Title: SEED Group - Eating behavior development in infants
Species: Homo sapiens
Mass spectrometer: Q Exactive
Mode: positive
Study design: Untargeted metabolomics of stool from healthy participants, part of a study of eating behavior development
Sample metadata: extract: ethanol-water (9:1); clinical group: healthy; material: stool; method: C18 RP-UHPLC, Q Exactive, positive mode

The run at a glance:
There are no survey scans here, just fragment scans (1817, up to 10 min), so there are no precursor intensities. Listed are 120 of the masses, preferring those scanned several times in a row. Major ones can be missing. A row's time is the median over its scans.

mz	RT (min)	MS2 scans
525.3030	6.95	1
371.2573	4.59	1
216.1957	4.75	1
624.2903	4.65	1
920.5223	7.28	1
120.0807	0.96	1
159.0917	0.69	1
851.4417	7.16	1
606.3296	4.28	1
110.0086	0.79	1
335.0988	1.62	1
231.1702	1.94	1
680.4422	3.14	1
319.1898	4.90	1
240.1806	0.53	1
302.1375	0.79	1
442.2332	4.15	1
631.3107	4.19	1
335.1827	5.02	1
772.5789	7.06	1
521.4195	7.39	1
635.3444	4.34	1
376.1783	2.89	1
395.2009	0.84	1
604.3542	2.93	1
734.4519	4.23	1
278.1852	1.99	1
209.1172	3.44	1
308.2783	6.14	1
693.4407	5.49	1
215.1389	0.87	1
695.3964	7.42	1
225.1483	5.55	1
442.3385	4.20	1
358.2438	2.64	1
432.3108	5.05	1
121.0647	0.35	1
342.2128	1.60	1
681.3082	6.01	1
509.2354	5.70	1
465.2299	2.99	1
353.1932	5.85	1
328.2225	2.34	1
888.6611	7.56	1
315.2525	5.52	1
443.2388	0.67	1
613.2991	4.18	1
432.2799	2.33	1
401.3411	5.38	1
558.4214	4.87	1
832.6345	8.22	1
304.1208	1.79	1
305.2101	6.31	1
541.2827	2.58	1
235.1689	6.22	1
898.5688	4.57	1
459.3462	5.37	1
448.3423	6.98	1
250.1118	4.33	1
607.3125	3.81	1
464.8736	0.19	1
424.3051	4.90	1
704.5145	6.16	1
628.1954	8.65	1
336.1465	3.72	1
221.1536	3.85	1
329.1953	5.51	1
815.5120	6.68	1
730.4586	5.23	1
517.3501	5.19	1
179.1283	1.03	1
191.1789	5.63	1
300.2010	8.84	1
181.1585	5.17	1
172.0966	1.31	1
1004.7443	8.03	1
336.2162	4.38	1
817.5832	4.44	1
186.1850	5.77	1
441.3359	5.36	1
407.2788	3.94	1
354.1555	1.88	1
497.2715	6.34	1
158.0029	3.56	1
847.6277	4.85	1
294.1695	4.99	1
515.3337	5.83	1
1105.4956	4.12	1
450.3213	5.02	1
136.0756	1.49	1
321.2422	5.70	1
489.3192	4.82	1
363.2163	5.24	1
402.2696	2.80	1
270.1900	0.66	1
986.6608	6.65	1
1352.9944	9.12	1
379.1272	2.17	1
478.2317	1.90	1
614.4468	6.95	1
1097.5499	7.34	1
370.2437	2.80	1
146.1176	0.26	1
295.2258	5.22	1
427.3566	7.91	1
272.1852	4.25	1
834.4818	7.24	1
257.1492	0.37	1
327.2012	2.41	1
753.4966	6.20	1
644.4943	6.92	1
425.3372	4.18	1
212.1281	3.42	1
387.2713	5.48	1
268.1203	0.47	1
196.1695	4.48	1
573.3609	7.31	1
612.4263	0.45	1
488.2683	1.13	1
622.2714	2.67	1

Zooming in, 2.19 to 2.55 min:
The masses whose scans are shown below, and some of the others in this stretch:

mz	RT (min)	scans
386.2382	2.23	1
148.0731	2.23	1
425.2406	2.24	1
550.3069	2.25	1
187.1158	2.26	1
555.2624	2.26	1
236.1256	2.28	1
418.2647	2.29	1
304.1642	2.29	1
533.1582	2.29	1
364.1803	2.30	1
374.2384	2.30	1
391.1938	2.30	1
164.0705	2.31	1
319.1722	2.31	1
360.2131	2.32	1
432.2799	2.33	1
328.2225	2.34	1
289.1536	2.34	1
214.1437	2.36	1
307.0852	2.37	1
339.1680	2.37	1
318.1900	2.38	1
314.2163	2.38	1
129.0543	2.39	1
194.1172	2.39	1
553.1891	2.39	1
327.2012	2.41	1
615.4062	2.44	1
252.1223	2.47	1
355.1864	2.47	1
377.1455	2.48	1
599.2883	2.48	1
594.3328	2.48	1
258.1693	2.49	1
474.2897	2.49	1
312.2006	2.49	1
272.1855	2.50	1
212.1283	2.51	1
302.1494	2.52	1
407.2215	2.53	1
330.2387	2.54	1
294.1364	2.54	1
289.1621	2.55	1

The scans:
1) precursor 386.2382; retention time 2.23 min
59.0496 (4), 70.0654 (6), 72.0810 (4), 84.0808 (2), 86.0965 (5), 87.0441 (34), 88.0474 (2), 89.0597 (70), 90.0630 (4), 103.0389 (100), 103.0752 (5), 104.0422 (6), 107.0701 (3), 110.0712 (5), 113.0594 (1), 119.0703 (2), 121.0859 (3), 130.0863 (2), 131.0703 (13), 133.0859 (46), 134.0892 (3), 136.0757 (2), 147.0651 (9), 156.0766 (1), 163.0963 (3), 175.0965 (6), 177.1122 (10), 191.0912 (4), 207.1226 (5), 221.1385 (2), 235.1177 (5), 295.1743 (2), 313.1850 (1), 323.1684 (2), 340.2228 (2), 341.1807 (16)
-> Likely formula C16H32O9 ([M+NH4]+, ion C16H36NO9+).
Candidates for C16H32O9 [M+NH4]+, with the chance of each: CCOC(=O)COCCOCCOCCOCCOCCOCCO (0.14); something else (0.86)
Peak formulas, by exact mass: 341.1807 C14H29O9+ loss of C2H7N; 207.1226 C9H19O5+; 177.1122 C8H17O4+; 175.0965 C8H15O4+; 147.0651 C6H11O4+; 133.0859 C6H13O3+; 131.0703 C6H11O3+; 103.0752 C5H11O2+; 103.0389 C4H7O3+; 89.0597 C4H9O2+; 87.0441 C4H7O2+; 59.0496 C3H7O+

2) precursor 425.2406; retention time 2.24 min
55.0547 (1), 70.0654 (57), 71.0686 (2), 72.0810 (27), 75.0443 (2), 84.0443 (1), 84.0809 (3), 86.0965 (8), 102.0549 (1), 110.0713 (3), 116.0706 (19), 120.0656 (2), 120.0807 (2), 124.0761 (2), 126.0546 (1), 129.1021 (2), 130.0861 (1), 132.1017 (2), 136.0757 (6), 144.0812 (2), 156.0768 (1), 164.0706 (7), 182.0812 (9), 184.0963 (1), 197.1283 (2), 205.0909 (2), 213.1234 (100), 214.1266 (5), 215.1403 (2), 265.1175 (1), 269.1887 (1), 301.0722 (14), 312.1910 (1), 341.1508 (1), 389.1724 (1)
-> The ion is C20H33N4O6+. Class: Polypeptides.
Peak formulas, by exact mass: 213.1234 C10H17N2O3+; 182.0812 C9H12NO3+; 164.0706 C9H10NO2+; 136.0757 C8H10NO+; 116.0706 C5H10NO2+; 86.0965 C5H12N+; 72.0810 C4H10N+; 70.0654 C4H8N+

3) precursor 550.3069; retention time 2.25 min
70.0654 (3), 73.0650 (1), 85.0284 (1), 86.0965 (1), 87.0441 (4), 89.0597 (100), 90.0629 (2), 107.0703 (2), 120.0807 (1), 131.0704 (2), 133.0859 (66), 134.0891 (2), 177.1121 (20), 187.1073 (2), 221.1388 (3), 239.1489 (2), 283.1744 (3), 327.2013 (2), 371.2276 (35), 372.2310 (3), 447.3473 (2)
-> Likely formula C22H44O14 ([M+NH4]+, ion C22H48NO14+). Class: Organooxygen compounds.
Candidates for C22H44O14 [M+NH4]+, with the chance of each: OCCOCCOCCOCCOCCOCCOCCOCCOC1OC(CO)C(O)C(O)C1O (in silico) (0.20); something else (0.80)
Peak formulas, by exact mass: 371.2276 C16H35O9+; 177.1121 C8H17O4+; 133.0859 C6H13O3+; 89.0597 C4H9O2+

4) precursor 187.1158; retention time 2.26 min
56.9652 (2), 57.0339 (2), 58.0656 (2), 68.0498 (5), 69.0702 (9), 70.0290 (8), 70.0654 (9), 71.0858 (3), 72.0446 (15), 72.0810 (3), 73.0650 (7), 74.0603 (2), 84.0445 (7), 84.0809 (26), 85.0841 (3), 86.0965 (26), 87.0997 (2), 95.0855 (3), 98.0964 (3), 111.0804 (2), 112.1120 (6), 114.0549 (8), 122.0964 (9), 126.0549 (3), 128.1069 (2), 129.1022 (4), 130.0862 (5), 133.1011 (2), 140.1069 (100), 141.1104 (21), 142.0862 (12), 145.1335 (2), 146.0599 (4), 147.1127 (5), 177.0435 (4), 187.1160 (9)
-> Likely formula C9H15NO3 ([M+H]+, ion C9H16NO3+). Class: Carboxylic acids and derivatives. What was isolated is the M+1 isotope of that ion.

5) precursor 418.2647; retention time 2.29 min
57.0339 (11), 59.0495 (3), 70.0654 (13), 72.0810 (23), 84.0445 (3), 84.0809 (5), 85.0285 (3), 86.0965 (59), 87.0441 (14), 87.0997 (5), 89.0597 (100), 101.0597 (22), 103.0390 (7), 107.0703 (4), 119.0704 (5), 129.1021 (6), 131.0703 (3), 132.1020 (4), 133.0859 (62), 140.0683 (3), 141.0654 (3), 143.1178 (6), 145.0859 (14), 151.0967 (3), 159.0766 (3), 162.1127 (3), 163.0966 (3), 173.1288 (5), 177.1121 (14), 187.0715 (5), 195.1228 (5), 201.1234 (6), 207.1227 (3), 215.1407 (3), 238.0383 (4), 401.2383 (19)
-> The ion is C17H40NO10+.
Peak formulas, by exact mass: 401.2383 C17H37O10+ loss of NH3; 195.1228 C8H19O5+; 177.1121 C8H17O4+; 145.0859 C7H13O3+; 133.0859 C6H13O3+; 119.0704 C5H11O3+; 107.0703 C4H11O3+; 103.0390 C4H7O3+; 101.0597 C5H9O2+; 89.0597 C4H9O2+; 87.0441 C4H7O2+; 57.0339 C3H5O+

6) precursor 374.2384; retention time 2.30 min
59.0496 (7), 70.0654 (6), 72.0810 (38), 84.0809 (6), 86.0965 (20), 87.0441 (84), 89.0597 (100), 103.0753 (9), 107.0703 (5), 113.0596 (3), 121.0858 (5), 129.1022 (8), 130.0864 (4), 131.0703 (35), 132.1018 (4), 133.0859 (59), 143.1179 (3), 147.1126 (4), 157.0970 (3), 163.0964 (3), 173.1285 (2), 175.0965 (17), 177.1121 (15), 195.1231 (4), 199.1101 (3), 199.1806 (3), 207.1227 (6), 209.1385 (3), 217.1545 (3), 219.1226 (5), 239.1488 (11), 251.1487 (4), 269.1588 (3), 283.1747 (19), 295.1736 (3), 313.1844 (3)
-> The ion is C15H36NO9+. Class: Organooxygen compounds.
Peak formulas, by exact mass: 283.1747 C12H27O7+ loss of C3H9NO2; 239.1488 C10H23O6+; 177.1121 C8H17O4+; 175.0965 C8H15O4+; 133.0859 C6H13O3+; 131.0703 C6H11O3+; 107.0703 C4H11O3+; 103.0753 C5H11O2+; 89.0597 C4H9O2+; 87.0441 C4H7O2+; 59.0496 C3H7O+

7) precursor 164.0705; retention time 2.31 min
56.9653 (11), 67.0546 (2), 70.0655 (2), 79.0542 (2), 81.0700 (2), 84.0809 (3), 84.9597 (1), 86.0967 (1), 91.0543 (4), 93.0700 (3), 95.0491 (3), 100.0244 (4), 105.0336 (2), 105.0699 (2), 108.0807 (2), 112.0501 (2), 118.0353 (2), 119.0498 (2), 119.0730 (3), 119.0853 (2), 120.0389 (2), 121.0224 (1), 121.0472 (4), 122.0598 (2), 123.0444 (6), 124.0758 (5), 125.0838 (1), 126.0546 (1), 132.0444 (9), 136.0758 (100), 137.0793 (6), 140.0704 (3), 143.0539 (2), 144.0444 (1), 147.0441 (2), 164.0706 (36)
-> The ion is C9H10NO2+.
Peak formulas, by exact mass: 164.0706 C9H10NO2+ (precursor); 136.0758 C8H10NO+ loss of CO; 132.0444 C8H6NO+ loss of CH4O; 123.0444 C7H7O2+ loss of C2H3N

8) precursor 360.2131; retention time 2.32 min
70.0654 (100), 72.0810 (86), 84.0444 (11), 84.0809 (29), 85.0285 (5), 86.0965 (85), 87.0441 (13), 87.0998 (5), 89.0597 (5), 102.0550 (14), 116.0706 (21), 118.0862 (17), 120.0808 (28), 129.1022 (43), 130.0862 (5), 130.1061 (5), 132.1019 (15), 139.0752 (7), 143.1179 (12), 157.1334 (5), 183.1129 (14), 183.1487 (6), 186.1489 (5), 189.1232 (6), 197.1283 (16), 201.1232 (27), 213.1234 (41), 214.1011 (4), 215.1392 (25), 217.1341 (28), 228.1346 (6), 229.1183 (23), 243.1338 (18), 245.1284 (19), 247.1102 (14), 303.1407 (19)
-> Likely formula C16H29N3O6 ([M+H]+, ion C16H30N3O6+).
Candidates for C16H29N3O6 [M+H]+, with the chance of each: Val-Glu-Ile, CCC(C)C(NC(=O)C(CCC(=O)O)NC(=O)C(N)C(C)C)C(=O)O (0.06); Val-Glu-Leu, CC(C)CC(NC(=O)C(CCC(=O)O)NC(=O)C(N)C(C)C)C(=O)O (0.06); something else (0.88)
Peak formulas, by exact mass: 245.1284 C14H17N2O2+; 243.1338 C11H19N2O4+; 229.1183 C10H17N2O4+; 228.1346 C10H18N3O3+; 217.1341 C13H17N2O+; 215.1392 C10H19N2O3+; 213.1234 C10H17N2O3+; 201.1232 C9H17N2O3+; 197.1283 C10H17N2O2+; 189.1232 C8H17N2O3+; 186.1489 C10H20NO2+; 183.1487 C10H19N2O+; 183.1129 C9H15N2O2+; 157.1334 C8H17N2O+; 143.1179 C7H15N2O+; 139.0752 C8H11O2+; 132.1019 C6H14NO2+; 130.0862 C6H12NO2+; 129.1022 C6H13N2O+; 120.0808 C8H10N+; 118.0862 C5H12NO2+; 116.0706 C5H10NO2+; 102.0550 C4H8NO2+; 89.0597 C4H9O2+; 87.0441 C4H7O2+; 86.0965 C5H12N+; 85.0285 C4H5O2+; 84.0809 C5H10N+; 84.0444 C4H6NO+; 72.0810 C4H10N+; 70.0654 C4H8N+

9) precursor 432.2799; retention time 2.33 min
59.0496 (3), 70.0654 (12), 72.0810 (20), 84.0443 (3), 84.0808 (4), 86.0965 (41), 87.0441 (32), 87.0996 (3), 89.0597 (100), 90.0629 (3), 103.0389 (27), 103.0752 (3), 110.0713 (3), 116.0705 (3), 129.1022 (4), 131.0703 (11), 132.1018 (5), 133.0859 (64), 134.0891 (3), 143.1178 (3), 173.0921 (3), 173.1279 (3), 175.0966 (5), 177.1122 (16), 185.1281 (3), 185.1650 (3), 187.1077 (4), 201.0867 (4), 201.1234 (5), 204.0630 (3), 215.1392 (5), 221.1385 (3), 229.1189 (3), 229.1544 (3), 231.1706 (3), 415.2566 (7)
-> The ion is C18H42NO10+. Class: Organooxygen compounds.
Peak formulas, by exact mass: 177.1122 C8H17O4+; 175.0966 C8H15O4+; 133.0859 C6H13O3+; 131.0703 C6H11O3+; 103.0389 C4H7O3+; 89.0597 C4H9O2+; 87.0441 C4H7O2+

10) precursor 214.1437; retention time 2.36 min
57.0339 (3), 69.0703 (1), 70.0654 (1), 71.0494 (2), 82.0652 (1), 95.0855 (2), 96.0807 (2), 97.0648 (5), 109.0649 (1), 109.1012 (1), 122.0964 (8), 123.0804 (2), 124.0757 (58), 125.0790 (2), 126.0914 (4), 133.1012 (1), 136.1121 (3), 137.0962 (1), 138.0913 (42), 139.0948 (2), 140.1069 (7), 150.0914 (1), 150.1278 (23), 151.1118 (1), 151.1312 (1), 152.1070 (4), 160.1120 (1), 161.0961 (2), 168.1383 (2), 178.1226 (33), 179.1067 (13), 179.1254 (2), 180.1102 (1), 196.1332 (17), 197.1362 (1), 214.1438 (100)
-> The ion is C11H20NO3+.
Peak formulas, by exact mass: 214.1438 C11H20NO3+ (precursor); 196.1332 C11H18NO2+ loss of H2O; 179.1067 C11H15O2+ loss of H2O + NH3; 178.1226 C11H16NO+ loss of 2 H2O; 152.1070 C9H14NO+ loss of C2H6O2; 150.1278 C10H16N+ loss of CH2O2 + H2O; 140.1069 C8H14NO+ loss of C3H6O2; 138.0913 C8H12NO+ loss of C3H8O2; 136.1121 C9H14N+ loss of C2H6O3; 126.0914 C7H12NO+ loss of C4H8O2; 124.0757 C7H10NO+ loss of C4H10O2; 122.0964 C8H12N+ loss of C3H8O3; 97.0648 C6H9O+; 57.0339 C3H5O+

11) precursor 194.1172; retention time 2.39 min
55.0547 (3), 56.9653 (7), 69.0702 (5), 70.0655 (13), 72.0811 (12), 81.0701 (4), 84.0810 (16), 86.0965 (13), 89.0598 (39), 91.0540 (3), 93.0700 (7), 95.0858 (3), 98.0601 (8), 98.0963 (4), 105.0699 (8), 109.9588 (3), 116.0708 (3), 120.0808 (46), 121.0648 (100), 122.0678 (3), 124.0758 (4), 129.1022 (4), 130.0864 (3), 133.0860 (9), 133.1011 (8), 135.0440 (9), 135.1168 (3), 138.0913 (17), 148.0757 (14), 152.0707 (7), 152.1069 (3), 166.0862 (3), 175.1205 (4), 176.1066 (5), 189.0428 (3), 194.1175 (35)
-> Level 3: C11H15NO2 | [M+H]+ | C(C)C(=O)NCCc1ccc(O)cc1 or isomer.
Peak formulas, by exact mass: 194.1175 C11H16NO2+ (precursor); 166.0862 C9H12NO2+ loss of C2H4; 148.0757 C9H10NO+ loss of C2H6O; 138.0913 C8H12NO+ loss of C3H4O; 135.0440 C8H7O2+ loss of C3H9N; 133.1011 C10H13+ loss of CH3NO2; 121.0648 C8H9O+ loss of C3H7NO; 120.0808 C8H10N+ loss of C3H6O2; 116.0708 C5H10NO2+ loss of C6H6; 105.0699 C8H9+ loss of C3H7NO2; 98.0601 C5H8NO+ loss of C6H8O; 93.0700 C7H9+; 91.0540 C7H7+; 86.0965 C5H12N+; 84.0810 C5H10N+; 81.0701 C6H9+; 72.0811 C4H10N+; 70.0655 C4H8N+; 69.0702 C5H9+; 55.0547 C4H7+

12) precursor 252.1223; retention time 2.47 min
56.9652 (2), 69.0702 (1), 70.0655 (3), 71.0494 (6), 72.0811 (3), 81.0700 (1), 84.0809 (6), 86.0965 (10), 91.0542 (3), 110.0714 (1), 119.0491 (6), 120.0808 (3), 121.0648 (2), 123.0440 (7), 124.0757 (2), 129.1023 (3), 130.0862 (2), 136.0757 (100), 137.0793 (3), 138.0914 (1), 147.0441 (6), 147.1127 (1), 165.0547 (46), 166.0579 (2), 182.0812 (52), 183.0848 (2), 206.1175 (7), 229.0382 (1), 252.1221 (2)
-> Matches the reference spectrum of Tyr-C4:0. Formula C13H17NO4, ion [M+H]+, structure CCCC(=O)NC(Cc1ccc(O)cc1)C(=O)O.
Peak formulas, by exact mass: 252.1221 C13H18NO4+ (precursor); 206.1175 C12H16NO2+ loss of CH2O2; 182.0812 C9H12NO3+ (*NC(Cc1ccc(O)cc1)C(=O)O); 165.0547 C9H9O3+ (*C(Cc1ccc(O)cc1)C(=O)O); 147.0441 C9H7O2+; 136.0757 C8H10NO+ tyrosine immonium; 123.0440 C7H7O2+; 120.0808 C8H10N+ phenylalanine immonium; 119.0491 C8H7O+; 91.0542 C7H7+ benzyl/tropylium; 71.0494 C4H7O+ (*C(=O)CCC)

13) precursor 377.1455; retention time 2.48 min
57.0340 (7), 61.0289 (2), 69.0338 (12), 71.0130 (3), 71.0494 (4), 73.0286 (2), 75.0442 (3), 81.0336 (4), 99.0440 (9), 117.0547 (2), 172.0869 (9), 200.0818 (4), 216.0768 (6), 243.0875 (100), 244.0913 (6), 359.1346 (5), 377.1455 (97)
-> [M+H]+ of Riboflavin (C17H20N4O6); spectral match. C(O)(CO)C(O)C(O)Cn1c2nc(=O)nc(O)c-2nc2cc(C)c(C)cc21. (Pteridines and derivatives).
Peak formulas, by exact mass: 377.1455 C17H21N4O6+ (precursor); 359.1346 C17H19N4O5+ loss of H2O; 216.0768 C11H10N3O2+; 200.0818 C11H10N3O+; 172.0869 C10H10N3+; 117.0547 C5H9O3+; 99.0440 C5H7O2+; 81.0336 C5H5O+; 75.0442 C3H7O2+; 73.0286 C3H5O2+; 71.0494 C4H7O+; 71.0130 C3H3O2+; 69.0338 C4H5O+; 61.0289 C2H5O2+; 57.0340 C3H5O+

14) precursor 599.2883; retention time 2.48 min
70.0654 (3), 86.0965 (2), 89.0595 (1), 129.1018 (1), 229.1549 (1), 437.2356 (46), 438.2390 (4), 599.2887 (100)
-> Likely formula C24H48O15 ([M+Na]+, ion C24H48NaO15+). Class: Organooxygen compounds. Another ion of the same compound would help confirm this.
Peak formulas, by exact mass: 599.2887 C24H48NaO15+ (precursor); 437.2356 C18H38NaO10+

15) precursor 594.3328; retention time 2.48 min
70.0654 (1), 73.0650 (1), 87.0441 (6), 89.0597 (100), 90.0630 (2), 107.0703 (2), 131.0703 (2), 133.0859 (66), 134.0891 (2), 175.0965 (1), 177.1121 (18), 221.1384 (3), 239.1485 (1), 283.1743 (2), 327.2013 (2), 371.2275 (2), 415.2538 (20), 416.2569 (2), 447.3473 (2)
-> Elutes with scan 14, and the two masses fit one molecule, C24H48O15, as [M+Na]+ there and [M+NH4]+ here. That would make the ion C24H52NO15+.
Candidates for C24H48O15 [M+NH4]+, with the chance of each: OCCOCCOCCOCCOCCOCCOCCOCCOCCOC1OC(CO)C(O)C(O)C1O (in silico) (0.21); something else (0.79)
Peak formulas, by exact mass: 415.2538 C18H39O10+; 177.1121 C8H17O4+; 133.0859 C6H13O3+; 89.0597 C4H9O2+; 87.0441 C4H7O2+

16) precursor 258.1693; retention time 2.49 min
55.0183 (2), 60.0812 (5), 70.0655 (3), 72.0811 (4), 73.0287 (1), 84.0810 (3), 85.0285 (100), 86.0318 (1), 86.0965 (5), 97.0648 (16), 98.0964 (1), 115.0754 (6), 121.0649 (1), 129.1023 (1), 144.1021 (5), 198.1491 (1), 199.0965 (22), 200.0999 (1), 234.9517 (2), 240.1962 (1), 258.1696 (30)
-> Fragments are those of a acylcarnitine. Mass fits CAR 6:1, C13H23NO4, as [M+H]+.
Peak formulas, by exact mass: 258.1696 C13H24NO4+ (precursor); 199.0965 C10H15O4+ loss of C3H9N; 144.1021 C7H14NO2+; 115.0754 C6H11O2+; 97.0648 C6H9O+; 86.0965 C5H12N+; 85.0285 C4H5O2+; 60.0812 C3H10N+

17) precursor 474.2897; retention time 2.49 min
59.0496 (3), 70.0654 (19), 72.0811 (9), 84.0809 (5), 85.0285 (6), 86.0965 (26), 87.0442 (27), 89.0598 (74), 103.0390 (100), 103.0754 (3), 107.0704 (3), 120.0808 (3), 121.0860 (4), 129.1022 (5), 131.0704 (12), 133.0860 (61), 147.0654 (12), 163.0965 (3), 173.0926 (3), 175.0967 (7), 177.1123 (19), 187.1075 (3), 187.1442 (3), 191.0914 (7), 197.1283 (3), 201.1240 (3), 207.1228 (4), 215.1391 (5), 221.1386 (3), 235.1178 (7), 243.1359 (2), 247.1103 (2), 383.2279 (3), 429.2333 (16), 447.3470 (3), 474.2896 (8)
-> The ion is C20H44NO11+.
Peak formulas, by exact mass: 474.2896 C20H44NO11+ (precursor); 429.2333 C18H37O11+ loss of C2H7N; 235.1178 C10H19O6+; 207.1228 C9H19O5+; 191.0914 C8H15O5+; 177.1123 C8H17O4+; 175.0967 C8H15O4+; 147.0654 C6H11O4+; 133.0860 C6H13O3+; 131.0704 C6H11O3+; 103.0390 C4H7O3+; 89.0598 C4H9O2+; 87.0442 C4H7O2+; 85.0285 C4H5O2+

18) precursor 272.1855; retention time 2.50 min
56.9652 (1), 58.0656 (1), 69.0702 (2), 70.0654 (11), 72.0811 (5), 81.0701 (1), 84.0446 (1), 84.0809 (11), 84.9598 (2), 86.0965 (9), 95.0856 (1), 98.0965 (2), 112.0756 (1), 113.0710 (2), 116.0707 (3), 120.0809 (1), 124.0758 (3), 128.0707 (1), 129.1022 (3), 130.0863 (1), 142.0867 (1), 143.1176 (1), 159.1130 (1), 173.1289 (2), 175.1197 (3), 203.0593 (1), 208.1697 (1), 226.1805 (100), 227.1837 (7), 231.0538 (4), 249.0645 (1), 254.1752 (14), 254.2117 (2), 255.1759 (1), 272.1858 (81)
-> Likely formula C14H25NO4 ([M+H]+, ion C14H26NO4+). Class: Carboxylic acids and derivatives.
Peak formulas, by exact mass: 272.1858 C14H26NO4+ (precursor); 254.1752 C14H24NO3+ loss of H2O; 226.1805 C13H24NO2+ loss of CH2O2; 86.0965 C5H12N+; 84.0809 C5H10N+; 72.0811 C4H10N+; 70.0654 C4H8N+

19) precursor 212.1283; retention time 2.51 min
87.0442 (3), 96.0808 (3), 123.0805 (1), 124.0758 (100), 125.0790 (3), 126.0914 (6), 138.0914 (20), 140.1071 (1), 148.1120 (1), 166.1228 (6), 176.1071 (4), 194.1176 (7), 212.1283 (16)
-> The ion is C11H18NO3+.
Peak formulas, by exact mass: 212.1283 C11H18NO3+ (precursor); 194.1176 C11H16NO2+ loss of H2O; 176.1071 C11H14NO+ loss of 2 H2O; 166.1228 C10H16NO+ loss of CH2O2; 138.0914 C8H12NO+ loss of C3H6O2; 126.0914 C7H12NO+ loss of C4H6O2; 124.0758 C7H10NO+ loss of C4H8O2

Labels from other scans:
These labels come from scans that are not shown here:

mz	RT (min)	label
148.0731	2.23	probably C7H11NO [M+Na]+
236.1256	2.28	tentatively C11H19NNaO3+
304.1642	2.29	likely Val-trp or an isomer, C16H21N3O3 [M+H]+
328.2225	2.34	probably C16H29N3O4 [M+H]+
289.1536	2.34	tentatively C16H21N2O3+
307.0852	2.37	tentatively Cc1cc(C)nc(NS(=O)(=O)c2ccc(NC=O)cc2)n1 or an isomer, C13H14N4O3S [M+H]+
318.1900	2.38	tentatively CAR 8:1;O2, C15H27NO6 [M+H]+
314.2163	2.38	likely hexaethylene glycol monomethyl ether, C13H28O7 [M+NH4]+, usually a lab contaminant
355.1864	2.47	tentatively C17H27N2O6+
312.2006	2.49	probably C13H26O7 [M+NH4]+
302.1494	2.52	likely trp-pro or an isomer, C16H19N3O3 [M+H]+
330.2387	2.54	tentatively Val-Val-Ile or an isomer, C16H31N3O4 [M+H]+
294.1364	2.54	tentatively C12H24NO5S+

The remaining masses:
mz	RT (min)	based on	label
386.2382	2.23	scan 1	probably C16H32O9 [M+NH4]+
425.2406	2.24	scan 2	C20H33N4O6+
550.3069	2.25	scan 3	probably C22H44O14 [M+NH4]+, in a PEG-type series, so probably a contaminant
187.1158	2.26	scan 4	perhaps an isotope peak of C9H16NO3+
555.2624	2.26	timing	probably [M+Na]+ of the molecule that gives 550.3069 (C22H44O14), in a PEG-type series, so probably a contaminant
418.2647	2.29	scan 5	C17H40NO10+
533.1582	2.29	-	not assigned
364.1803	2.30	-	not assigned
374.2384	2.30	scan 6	C15H36NO9+
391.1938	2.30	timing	probably [M+Na]+ of the molecule that gives 386.2382 (C16H32O9)
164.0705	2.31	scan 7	C9H10NO2+
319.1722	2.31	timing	probably [M+Na]+ of the molecule that gives 314.2163 (likely hexaethylene glycol monomethyl ether), usually a lab contaminant
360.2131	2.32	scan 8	probably C16H29N3O6 [M+H]+
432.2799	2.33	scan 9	C18H42NO10+
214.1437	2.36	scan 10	C11H20NO3+
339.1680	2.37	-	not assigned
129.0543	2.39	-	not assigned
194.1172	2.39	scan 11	tentatively CCC(=O)NCCc1ccc(O)cc1 or an isomer, C11H15NO2 [M+H]+
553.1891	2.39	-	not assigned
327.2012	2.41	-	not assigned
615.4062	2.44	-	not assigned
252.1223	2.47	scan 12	putatively Tyr-C4:0, C13H17NO4 [M+H]+
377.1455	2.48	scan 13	putatively Riboflavin, C17H20N4O6 [M+H]+
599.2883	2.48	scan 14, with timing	probably [M+Na]+ of the molecule that gives 594.3328 (C24H48O15), in a PEG-type series, so probably a contaminant
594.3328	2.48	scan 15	probably C24H48O15 [M+NH4]+, in a PEG-type series, so probably a contaminant
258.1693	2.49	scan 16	CAR 6:1, C13H23NO4 [M+H]+
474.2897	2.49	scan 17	C20H44NO11+
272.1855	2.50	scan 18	probably C14H25NO4 [M+H]+
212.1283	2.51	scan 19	C11H18NO3+
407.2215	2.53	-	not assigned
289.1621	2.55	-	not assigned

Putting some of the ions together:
- At 2.23 min, 2 masses probably come from one molecule, C16H32O9: 386.2382 [M+NH4]+ and 391.1938 [M+Na]+.
- At 2.25 min, 2 masses probably come from one molecule, C22H44O14, in a PEG-type series, so probably a contaminant: 550.3069 [M+NH4]+ and 555.2624 [M+Na]+.
- At 2.38 min, 2 masses probably come from one molecule, likely hexaethylene glycol monomethyl ether (C13H28O7), usually a lab contaminant: 314.2163 [M+NH4]+ and 319.1722 [M+Na]+.
- At 2.48 min, 2 masses probably come from one molecule, C24H48O15, in a PEG-type series, so probably a contaminant: 594.3328 [M+NH4]+ and 599.2883 [M+Na]+.